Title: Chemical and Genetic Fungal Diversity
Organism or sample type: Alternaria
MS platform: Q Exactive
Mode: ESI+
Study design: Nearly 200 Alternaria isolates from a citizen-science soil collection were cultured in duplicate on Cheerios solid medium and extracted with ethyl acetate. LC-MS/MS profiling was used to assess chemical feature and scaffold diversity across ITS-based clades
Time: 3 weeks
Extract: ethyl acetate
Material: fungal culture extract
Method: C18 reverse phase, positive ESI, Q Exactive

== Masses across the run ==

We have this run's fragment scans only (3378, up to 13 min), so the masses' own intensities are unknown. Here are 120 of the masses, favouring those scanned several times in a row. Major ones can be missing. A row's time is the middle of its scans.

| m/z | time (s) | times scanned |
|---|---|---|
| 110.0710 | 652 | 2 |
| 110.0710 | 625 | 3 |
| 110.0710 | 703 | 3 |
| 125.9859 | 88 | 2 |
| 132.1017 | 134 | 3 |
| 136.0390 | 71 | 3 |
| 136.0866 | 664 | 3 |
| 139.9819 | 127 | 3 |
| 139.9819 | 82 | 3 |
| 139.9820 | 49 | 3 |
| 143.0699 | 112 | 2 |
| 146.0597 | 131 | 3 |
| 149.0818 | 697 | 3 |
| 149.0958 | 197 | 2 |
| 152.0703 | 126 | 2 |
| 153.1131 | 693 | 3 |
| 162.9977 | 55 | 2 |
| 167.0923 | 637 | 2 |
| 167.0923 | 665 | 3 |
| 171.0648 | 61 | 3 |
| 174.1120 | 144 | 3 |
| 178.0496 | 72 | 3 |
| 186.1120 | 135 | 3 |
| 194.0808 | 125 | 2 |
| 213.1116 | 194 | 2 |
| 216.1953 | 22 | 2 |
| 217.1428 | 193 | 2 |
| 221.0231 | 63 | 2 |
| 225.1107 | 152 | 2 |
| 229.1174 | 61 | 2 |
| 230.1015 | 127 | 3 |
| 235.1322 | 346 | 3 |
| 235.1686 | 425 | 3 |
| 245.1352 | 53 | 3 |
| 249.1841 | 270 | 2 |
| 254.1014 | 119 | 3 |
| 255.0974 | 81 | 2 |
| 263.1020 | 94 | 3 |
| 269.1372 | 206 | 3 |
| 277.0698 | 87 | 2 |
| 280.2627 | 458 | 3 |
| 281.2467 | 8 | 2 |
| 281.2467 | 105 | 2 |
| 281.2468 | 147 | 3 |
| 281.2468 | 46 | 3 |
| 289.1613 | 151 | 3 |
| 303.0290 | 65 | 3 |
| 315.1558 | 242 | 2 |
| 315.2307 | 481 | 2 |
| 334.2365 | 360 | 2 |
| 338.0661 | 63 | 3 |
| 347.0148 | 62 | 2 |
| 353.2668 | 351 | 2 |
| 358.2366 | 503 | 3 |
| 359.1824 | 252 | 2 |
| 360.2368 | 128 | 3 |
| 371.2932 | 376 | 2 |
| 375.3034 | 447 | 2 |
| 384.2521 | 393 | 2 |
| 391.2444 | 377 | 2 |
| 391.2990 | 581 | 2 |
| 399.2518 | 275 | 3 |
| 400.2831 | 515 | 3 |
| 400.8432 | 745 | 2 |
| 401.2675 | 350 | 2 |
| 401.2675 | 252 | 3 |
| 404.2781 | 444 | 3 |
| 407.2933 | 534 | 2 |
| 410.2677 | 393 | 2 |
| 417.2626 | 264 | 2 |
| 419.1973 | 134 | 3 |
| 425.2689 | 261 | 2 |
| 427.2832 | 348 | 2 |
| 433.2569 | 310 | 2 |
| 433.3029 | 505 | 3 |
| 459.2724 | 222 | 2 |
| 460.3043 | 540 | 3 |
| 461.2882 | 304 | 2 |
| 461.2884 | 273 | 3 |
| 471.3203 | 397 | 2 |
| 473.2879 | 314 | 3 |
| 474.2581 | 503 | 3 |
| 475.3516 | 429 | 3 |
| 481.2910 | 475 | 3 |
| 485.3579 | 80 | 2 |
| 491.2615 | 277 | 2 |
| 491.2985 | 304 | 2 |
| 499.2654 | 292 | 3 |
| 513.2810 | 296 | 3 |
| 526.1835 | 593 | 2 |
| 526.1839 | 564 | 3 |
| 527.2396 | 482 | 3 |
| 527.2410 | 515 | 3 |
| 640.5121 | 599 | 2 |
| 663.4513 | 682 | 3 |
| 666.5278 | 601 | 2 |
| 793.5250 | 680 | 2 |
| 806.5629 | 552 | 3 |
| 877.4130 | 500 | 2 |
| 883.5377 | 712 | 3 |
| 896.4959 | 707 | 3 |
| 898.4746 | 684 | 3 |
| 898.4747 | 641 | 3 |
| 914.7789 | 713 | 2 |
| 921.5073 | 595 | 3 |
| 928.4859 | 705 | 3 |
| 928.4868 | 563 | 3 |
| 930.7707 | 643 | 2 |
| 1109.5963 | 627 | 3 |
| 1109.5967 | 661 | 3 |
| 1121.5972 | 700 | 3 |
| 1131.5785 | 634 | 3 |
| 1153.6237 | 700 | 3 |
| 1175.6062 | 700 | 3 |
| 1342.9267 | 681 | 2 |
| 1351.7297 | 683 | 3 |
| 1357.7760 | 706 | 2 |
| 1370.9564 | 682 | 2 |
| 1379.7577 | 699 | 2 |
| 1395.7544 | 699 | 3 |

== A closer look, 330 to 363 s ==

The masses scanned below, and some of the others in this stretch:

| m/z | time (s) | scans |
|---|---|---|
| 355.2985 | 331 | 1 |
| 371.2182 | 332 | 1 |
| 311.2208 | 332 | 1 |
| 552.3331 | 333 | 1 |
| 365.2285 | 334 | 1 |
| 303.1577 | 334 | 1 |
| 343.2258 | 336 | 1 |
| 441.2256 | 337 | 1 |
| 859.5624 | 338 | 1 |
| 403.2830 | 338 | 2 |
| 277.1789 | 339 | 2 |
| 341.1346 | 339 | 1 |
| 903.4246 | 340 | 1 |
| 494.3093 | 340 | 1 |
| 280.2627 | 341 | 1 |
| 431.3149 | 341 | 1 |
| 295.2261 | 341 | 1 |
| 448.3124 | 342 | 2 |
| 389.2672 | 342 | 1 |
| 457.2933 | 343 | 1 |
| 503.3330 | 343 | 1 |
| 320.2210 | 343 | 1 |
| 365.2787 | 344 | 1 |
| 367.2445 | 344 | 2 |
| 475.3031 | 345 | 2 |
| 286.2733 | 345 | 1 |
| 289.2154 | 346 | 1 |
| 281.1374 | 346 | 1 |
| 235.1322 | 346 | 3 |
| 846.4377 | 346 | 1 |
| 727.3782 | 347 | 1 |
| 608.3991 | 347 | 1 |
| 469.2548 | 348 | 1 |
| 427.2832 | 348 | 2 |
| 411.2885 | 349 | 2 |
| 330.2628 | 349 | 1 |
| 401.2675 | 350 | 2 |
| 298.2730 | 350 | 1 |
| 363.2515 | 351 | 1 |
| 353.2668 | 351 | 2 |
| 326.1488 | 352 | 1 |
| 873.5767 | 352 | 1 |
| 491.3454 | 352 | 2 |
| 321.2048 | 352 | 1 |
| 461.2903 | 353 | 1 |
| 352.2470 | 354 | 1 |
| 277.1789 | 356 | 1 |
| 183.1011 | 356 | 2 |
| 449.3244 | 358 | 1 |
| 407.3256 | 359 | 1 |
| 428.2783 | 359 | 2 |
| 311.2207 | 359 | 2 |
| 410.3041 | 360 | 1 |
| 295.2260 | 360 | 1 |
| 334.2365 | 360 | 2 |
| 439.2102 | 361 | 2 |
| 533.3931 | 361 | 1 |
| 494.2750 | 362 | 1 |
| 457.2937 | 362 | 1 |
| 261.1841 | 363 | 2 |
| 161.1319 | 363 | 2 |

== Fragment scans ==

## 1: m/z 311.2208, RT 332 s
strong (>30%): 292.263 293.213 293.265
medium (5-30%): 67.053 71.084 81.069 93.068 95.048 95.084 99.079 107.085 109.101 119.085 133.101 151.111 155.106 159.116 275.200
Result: The ion is C18H31O4+. This scan alone may not settle the call.

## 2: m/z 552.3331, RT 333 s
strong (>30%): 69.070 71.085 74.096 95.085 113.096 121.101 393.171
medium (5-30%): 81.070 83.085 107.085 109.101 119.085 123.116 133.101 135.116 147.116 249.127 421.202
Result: Ranked ion formulas (unconfirmed): C30H50NO6S+ 0.82. Under C30H50NO6S+: assigned product ions: 421.202 C23H33O5S+, 393.171 C21H29O5S+, 249.127 C18H17O+, 147.116 C11H15+, 135.116 C10H15+, 133.101 C10H13+, 123.116 C9H15+, 119.085 C9H11+, 113.096 C7H13O+, 109.101 C8H13+, 107.085 C8H11+, 95.085 C7H11+, 83.085 C6H11+, 81.070 C6H9+, 74.096 C4H12N+, 71.085 C5H11+, 69.070 C5H9+.

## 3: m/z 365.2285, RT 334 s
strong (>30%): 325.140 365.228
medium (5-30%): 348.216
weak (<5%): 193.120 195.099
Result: The ion is C19H34NaO5+. This scan alone may not settle the call.

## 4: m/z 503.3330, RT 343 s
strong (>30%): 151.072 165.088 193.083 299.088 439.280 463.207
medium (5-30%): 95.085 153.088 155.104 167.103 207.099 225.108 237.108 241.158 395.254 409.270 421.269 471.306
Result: Precursor loses CH4O to 471.306. Small ions: 95.085 C7H11+.

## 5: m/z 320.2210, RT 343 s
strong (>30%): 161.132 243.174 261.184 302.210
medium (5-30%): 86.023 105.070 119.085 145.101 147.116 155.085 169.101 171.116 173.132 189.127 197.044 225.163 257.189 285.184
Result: The ion is C19H30NO3+.
Fragment ions: 86.023 C3H4NO2+; 105.070 C8H9+; 119.085 C9H11+; 145.101 C11H13+; 147.116 C11H15+; 155.085 C12H11+; 161.132 C12H17+; 169.101 C13H13+; 171.116 C13H15+; 173.132 C13H17+; 189.127 C13H17O+; 225.163 C17H21+; 243.174 C17H23O+ loss of C2H7NO2; 257.189 C18H25O+ loss of CH5NO2; 261.184 C17H25O2+ loss of C2H5NO; 285.184 C19H25O2+ loss of H2O + NH3; 302.210 C19H28NO2+ loss of H2O

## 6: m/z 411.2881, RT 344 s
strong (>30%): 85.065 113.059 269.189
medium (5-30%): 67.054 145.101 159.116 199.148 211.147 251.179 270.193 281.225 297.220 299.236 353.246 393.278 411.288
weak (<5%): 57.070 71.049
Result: The ion is C27H39O3+. Likely class: Steroids and steroid derivatives.
Fragment ions: 57.070 C4H9+; 67.054 C5H7+; 71.049 C4H7O+; 85.065 C5H9O+; 113.059 C6H9O2+; 145.101 C11H13+; 159.116 C12H15+; 199.148 C15H19+; 211.147 C16H19+; 251.179 C19H23+; 269.189 C19H25O+; 281.225 C21H29+; 297.220 C21H29O+; 299.236 C21H31O+; 353.246 C24H33O2+ loss of C3H6O; 393.278 C27H37O2+ loss of H2O; 411.288 precursor

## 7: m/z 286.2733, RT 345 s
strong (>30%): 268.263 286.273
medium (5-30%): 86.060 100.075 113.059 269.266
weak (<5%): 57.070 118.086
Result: Ion C17H36NO2+, likely [M+H]+ of C17H35NO2; structure open.
Fragment ions: 86.060 C4H8NO+; 100.075 C5H10NO+; 113.059 C6H9O2+; 268.263 C17H34NO+ loss of H2O; 286.273 precursor

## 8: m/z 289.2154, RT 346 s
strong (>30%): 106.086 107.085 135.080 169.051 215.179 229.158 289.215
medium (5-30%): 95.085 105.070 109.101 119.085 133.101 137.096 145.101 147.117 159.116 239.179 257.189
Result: The ion is C19H29O2+.
Fragment ions: 95.085 C7H11+; 105.070 C8H9+; 107.085 C8H11+; 109.101 C8H13+; 119.085 C9H11+; 133.101 C10H13+; 135.080 C9H11O+; 137.096 C9H13O+; 145.101 C11H13+; 147.117 C11H15+; 159.116 C12H15+; 215.179 C16H23+ loss of C3H6O2; 229.158 C16H21O+ loss of C3H8O; 239.179 C18H23+; 257.189 C18H25O+ loss of CH4O; 289.215 precursor

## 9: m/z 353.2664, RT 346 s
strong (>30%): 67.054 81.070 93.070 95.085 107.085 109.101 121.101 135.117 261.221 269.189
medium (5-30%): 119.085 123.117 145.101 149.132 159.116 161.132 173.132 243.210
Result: Lipid MG 18:3 (C21H36O4, [M+H]+); chains and positions are not fixed.
Fragment ions: 67.054 C5H7+; 81.070 C6H9+; 93.070 C7H9+; 95.085 C7H11+; 107.085 C8H11+; 109.101 C8H13+; 119.085 C9H11+; 123.117 C9H15+; 135.117 C10H15+; 145.101 C11H13+; 149.132 C11H17+; 159.116 C12H15+; 161.132 C12H17+; 173.132 C13H17+; 243.210 C18H27+; 261.221 C18H29O+ loss of C3H8O3; 269.189 C19H25O+

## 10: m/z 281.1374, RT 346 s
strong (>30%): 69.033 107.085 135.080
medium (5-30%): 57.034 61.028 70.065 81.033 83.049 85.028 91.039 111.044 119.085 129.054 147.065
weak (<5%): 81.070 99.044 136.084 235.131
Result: Best formula C15H20O5 as [M+H]+; not identified further.
Fragment ions: 57.034 C3H5O+; 61.028 C2H5O2+; 69.033 C4H5O+; 81.033 C5H5O+; 83.049 C5H7O+; 85.028 C4H5O2+; 91.039 C3H7O3+; 107.085 C8H11+; 111.044 C6H7O2+; 119.085 C9H11+; 129.054 C6H9O3+; 135.080 C9H11O+; 147.065 C6H11O4+

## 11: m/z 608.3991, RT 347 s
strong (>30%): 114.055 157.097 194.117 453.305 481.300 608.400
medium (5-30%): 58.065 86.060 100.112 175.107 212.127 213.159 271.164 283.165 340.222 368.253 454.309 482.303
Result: Ion C31H54N5O7+, likely [M+H]+ of C31H53N5O7; structure open. Likely class: Peptidomimetics.
Ranked candidates for C31H53N5O7 [M+H]+: CCC(C)C1NC(=O)C2CCCN2C(=O)C(C(C)CC)OC(=O)CCNC(=O)C(C)N(C)C(=O)C(C(C)CC)N(C)C1=O (0.07); CCC(C)C1N=C(O)C2CCCN2C(=O)C(CC(C)C)OC(=O)CCN=C(O)C(C)N(C)C(=O)C(C(C)CC)N(C)C1=O (0.06); none of these (0.87)
Fragment ions: 58.065 C3H8N+; 86.060 C4H8NO+; 100.112 C6H14N+; 114.055 C5H8NO2+; 157.097 C7H13N2O2+; 175.107 C7H15N2O3+; 194.117 C11H16NO2+; 212.127 C11H18NO3+; 213.159 C11H21N2O2+; 271.164 C13H23N2O4+; 283.165 C14H23N2O4+; 340.222 C17H30N3O4+; 368.253 C19H34N3O4+; 453.305 C23H41N4O5+; 481.300 C24H41N4O6+; 608.400 precursor

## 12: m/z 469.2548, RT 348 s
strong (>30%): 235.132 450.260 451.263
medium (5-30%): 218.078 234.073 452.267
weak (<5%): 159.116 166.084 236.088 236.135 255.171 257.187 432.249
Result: The ion is C26H38NaO6+. Another ion of the same compound would help confirm this. Some main peaks are unassigned, so the spectrum may be mixed.

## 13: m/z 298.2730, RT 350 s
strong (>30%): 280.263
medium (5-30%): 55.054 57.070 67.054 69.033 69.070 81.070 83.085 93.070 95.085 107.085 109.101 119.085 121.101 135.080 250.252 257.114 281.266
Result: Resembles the [M+H]+ spectrum of SPB 17:1;O2 (m/z 286.2741); the precursor differs by +C. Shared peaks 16, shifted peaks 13. Formula C18H35NO2, [M+H]+. The scaffold is a hypothesis.
Fragment ions: 55.054 C4H7+; 57.070 C4H9+; 67.054 C5H7+; 69.033 C4H5O+; 69.070 C5H9+; 81.070 C6H9+; 83.085 C6H11+; 93.070 C7H9+; 95.085 C7H11+; 107.085 C8H11+; 109.101 C8H13+; 119.085 C9H11+; 250.252 C17H32N+ loss of CH4O2; 280.263 C18H34NO+ loss of H2O

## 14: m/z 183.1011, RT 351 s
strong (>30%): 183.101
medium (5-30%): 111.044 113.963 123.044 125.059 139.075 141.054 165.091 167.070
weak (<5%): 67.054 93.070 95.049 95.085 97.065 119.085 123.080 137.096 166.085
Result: Ion C10H15O3+, likely [M+H]+ of C10H14O3; structure open.
Fragment ions: 67.054 C5H7+; 93.070 C7H9+ loss of C3H6O3; 95.049 C6H7O+ loss of C4H8O2; 95.085 C7H11+ loss of C3H4O3; 97.065 C6H9O+ loss of C4H6O2; 111.044 C6H7O2+ loss of C4H8O; 119.085 C9H11+ loss of CH2O2 + H2O; 123.044 C7H7O2+ loss of C3H8O; 123.080 C8H11O+ loss of C2H4O2; 125.059 C7H9O2+ loss of C3H6O; 137.096 C9H13O+ loss of CH2O2; 139.075 C8H11O2+ loss of C2H4O; 141.054 C7H9O3+ loss of C3H6; 165.091 C10H13O2+ loss of H2O; 167.070 C9H11O3+ loss of CH4; 183.101 precursor

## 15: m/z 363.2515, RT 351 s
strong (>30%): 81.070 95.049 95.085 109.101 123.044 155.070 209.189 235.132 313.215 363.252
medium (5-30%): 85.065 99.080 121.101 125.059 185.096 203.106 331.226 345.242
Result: The ion is C22H35O4+. Likely class: Prenol lipids.
Fragment ions: 81.070 C6H9+; 85.065 C5H9O+; 95.049 C6H7O+; 95.085 C7H11+; 99.080 C6H11O+; 109.101 C8H13+; 123.044 C7H7O2+; 125.059 C7H9O2+; 155.070 C8H11O3+; 185.096 C13H13O+; 203.106 C13H15O2+; 209.189 C14H25O+; 235.132 C14H19O3+; 313.215 C21H29O2+; 331.226 C21H31O3+ loss of CH4O; 345.242 C22H33O3+ loss of H2O; 363.252 precursor

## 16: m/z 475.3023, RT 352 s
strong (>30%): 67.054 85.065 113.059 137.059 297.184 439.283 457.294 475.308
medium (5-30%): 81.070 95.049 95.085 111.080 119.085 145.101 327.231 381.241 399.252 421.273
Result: The ion is C28H43O6+.
Fragment ions: 67.054 C5H7+; 81.070 C6H9+; 85.065 C5H9O+; 95.049 C6H7O+; 95.085 C7H11+; 111.080 C7H11O+; 113.059 C6H9O2+; 119.085 C9H11+; 137.059 C8H9O2+; 145.101 C11H13+; 297.184 C20H25O2+; 327.231 C22H31O2+; 381.241 C25H33O3+; 399.252 C25H35O4+ loss of C3H8O2; 421.273 C28H37O3+ loss of 3 H2O; 439.283 C28H39O4+ loss of 2 H2O; 457.294 C28H41O5+ loss of H2O; 475.308 precursor

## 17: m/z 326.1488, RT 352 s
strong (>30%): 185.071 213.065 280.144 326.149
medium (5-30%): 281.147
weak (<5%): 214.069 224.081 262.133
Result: Ion C18H20N3O3+, likely [M+H]+ of C18H19N3O3; structure open.
Ranked candidates for C18H19N3O3 [M+H]+: CCC(C)C(NC(=O)c1cc2c(cn1)[nH]c1ccccc12)C(=O)O (0.05); CC(C)CC(NC(=O)c1nccc2c1[nH]c1ccccc12)C(=O)O (in silico) (0.04); CC(C)CC(NC(=O)c1cc2c(cn1)[nH]c1ccccc12)C(=O)O (0.03); none of these (0.88)
Fragment ions: 185.071 C11H9N2O+; 213.065 C12H9N2O2+; 280.144 C17H18N3O+ loss of CH2O2; 326.149 precursor

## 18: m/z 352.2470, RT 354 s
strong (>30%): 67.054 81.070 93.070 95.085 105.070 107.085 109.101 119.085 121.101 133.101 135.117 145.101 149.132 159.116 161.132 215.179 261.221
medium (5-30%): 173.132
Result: The ion is C20H34NO4+.
Fragment ions: 67.054 C5H7+; 81.070 C6H9+; 93.070 C7H9+; 95.085 C7H11+; 105.070 C8H9+; 107.085 C8H11+; 109.101 C8H13+; 119.085 C9H11+; 133.101 C10H13+; 135.117 C10H15+; 145.101 C11H13+; 149.132 C11H17+; 159.116 C12H15+; 161.132 C12H17+; 173.132 C13H17+; 215.179 C16H23+; 261.221 C18H29O+ loss of C2H5NO3

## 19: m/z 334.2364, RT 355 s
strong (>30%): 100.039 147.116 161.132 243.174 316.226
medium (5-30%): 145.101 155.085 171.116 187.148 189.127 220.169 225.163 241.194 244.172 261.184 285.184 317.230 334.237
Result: The ion is C20H32NO3+.
Fragment ions: 100.039 C4H6NO2+; 145.101 C11H13+; 147.116 C11H15+; 155.085 C12H11+; 161.132 C12H17+; 171.116 C13H15+; 187.148 C14H19+; 189.127 C13H17O+; 220.169 C14H22NO+; 225.163 C17H21+; 241.194 C18H25+ loss of C2H7NO3; 243.174 C17H23O+ loss of C3H9NO2; 261.184 C17H25O2+ loss of C3H7NO; 285.184 C19H25O2+; 316.226 C20H30NO2+ loss of H2O; 334.237 precursor

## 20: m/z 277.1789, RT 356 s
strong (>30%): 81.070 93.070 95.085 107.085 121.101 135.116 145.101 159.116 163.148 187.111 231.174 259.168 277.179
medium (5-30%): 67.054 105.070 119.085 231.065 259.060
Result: The ion is C17H25O3+.
Fragment ions: 67.054 C5H7+; 81.070 C6H9+; 93.070 C7H9+; 95.085 C7H11+; 105.070 C8H9+; 107.085 C8H11+; 119.085 C9H11+; 135.116 C10H15+; 145.101 C11H13+; 159.116 C12H15+; 163.148 C12H19+; 187.111 C13H15O+ loss of C4H10O2; 231.174 C16H23O+ loss of CH2O2; 259.168 C17H23O2+ loss of H2O; 277.179 precursor

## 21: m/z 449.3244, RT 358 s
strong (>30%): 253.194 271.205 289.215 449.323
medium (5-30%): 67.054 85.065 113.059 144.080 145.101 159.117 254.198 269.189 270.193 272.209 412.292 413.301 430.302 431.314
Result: Ion C27H45O5+, likely [M+H]+ of C27H44O5; structure open. Likely class: Steroids and steroid derivatives.
Fragment ions: 67.054 C5H7+; 85.065 C5H9O+; 113.059 C6H9O2+; 145.101 C11H13+; 159.117 C12H15+; 271.205 C19H27O+; 289.215 C19H29O2+; 431.314 C27H43O4+ loss of H2O; 449.323 precursor

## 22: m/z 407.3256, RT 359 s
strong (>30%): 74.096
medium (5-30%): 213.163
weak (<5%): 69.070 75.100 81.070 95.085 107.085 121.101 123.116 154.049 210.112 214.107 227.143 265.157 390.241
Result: Ion C24H43N2O3+, likely [M+H]+ of C24H42N2O3; structure open. This scan alone may not settle the call.
Fragment ions: 74.096 C4H12N+; 154.049 C7H8NO3+; 213.163 C16H21+

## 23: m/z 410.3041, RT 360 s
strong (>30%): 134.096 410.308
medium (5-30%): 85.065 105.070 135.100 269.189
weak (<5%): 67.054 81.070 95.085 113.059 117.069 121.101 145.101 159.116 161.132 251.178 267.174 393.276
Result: The ion is C27H40NO2+.
Fragment ions: 85.065 C5H9O+; 105.070 C8H9+; 134.096 C9H12N+; 269.189 C19H25O+; 410.308 precursor

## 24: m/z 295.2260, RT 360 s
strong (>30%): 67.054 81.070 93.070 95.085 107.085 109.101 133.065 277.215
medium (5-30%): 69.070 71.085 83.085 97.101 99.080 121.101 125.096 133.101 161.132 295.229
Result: The ion is C18H31O3+.
Fragment ions: 67.054 C5H7+; 69.070 C5H9+; 71.085 C5H11+; 81.070 C6H9+; 83.085 C6H11+; 93.070 C7H9+; 95.085 C7H11+; 97.101 C7H13+; 99.080 C6H11O+; 107.085 C8H11+; 109.101 C8H13+; 125.096 C8H13O+; 133.065 C9H9O+; 133.101 C10H13+; 161.132 C12H17+; 277.215 C18H29O2+ loss of H2O; 295.229 precursor

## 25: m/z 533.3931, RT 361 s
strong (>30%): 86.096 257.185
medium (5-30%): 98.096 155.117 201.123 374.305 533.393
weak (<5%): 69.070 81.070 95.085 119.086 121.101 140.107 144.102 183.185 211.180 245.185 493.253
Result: Ion C31H53N2O5+, likely [M+H]+ of C31H52N2O5; structure open.
Fragment ions: 86.096 C5H12N+; 98.096 C6H12N+; 144.102 C7H14NO2+; 155.117 C8H15N2O+; 201.123 C9H17N2O3+; 257.185 C13H25N2O3+; 374.305 C24H40NO2+; 533.393 precursor

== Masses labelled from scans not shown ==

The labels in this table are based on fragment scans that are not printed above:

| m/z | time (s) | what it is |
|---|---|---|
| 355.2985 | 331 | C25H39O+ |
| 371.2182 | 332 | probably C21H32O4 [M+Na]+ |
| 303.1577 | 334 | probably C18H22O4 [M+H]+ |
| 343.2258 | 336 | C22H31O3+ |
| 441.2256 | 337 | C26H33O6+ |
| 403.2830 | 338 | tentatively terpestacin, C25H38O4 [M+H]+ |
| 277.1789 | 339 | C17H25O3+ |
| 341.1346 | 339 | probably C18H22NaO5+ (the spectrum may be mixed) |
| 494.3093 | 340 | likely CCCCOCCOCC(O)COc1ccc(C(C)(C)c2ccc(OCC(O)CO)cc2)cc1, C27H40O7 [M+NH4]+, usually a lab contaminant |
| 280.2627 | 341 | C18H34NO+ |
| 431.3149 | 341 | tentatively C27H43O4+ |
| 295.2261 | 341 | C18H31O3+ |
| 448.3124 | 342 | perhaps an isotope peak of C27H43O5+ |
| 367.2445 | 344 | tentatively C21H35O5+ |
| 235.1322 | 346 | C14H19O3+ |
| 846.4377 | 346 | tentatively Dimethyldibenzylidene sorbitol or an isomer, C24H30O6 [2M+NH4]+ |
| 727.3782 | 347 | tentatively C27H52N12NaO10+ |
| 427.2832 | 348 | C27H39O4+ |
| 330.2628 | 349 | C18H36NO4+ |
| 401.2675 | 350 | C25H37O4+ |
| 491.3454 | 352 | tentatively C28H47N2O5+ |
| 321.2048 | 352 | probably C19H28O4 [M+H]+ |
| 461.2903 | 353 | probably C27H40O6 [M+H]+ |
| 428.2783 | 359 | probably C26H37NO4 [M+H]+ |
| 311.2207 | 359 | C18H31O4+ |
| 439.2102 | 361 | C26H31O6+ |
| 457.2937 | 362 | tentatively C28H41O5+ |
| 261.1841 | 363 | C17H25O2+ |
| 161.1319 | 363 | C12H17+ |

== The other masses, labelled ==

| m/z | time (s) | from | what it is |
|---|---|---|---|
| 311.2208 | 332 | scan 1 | probably C18H31O4+ |
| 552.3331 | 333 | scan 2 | unknown |
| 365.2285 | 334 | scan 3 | probably C19H34NaO5+ |
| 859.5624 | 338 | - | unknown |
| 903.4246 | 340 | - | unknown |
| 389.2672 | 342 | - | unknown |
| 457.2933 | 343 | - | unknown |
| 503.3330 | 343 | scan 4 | unknown |
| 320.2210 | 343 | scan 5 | C19H30NO3+ |
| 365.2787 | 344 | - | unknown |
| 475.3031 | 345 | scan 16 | C28H43O6+ |
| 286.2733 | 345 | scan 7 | probably C17H35NO2 [M+H]+ |
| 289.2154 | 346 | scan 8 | C19H29O2+ |
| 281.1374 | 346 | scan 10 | probably C15H20O5 [M+H]+ |
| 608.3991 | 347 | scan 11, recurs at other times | probably C31H53N5O7 [M+H]+ (perhaps background, or a peak's tail) |
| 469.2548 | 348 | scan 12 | probably C26H38NaO6+ (the spectrum may be mixed) |
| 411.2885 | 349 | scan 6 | C27H39O3+ |
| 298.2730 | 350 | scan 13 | probably C18H35NO2 [M+H]+ |
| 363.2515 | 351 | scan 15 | C22H35O4+ |
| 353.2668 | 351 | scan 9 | MG 18:3, C21H36O4 [M+H]+ |
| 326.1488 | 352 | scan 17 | probably C18H19N3O3 [M+H]+ |
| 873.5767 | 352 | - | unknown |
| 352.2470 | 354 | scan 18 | C20H34NO4+ |
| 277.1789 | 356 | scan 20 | C17H25O3+ |
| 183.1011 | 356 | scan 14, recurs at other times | probably C10H14O3 [M+H]+ (perhaps background, or a peak's tail) |
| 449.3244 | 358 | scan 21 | probably C27H44O5 [M+H]+ |
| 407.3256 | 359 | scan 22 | probably C24H42N2O3 [M+H]+ |
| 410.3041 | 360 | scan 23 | C27H40NO2+ |
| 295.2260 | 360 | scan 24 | C18H31O3+ |
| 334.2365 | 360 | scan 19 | C20H32NO3+ |
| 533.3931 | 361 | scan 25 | probably C31H52N2O5 [M+H]+ |
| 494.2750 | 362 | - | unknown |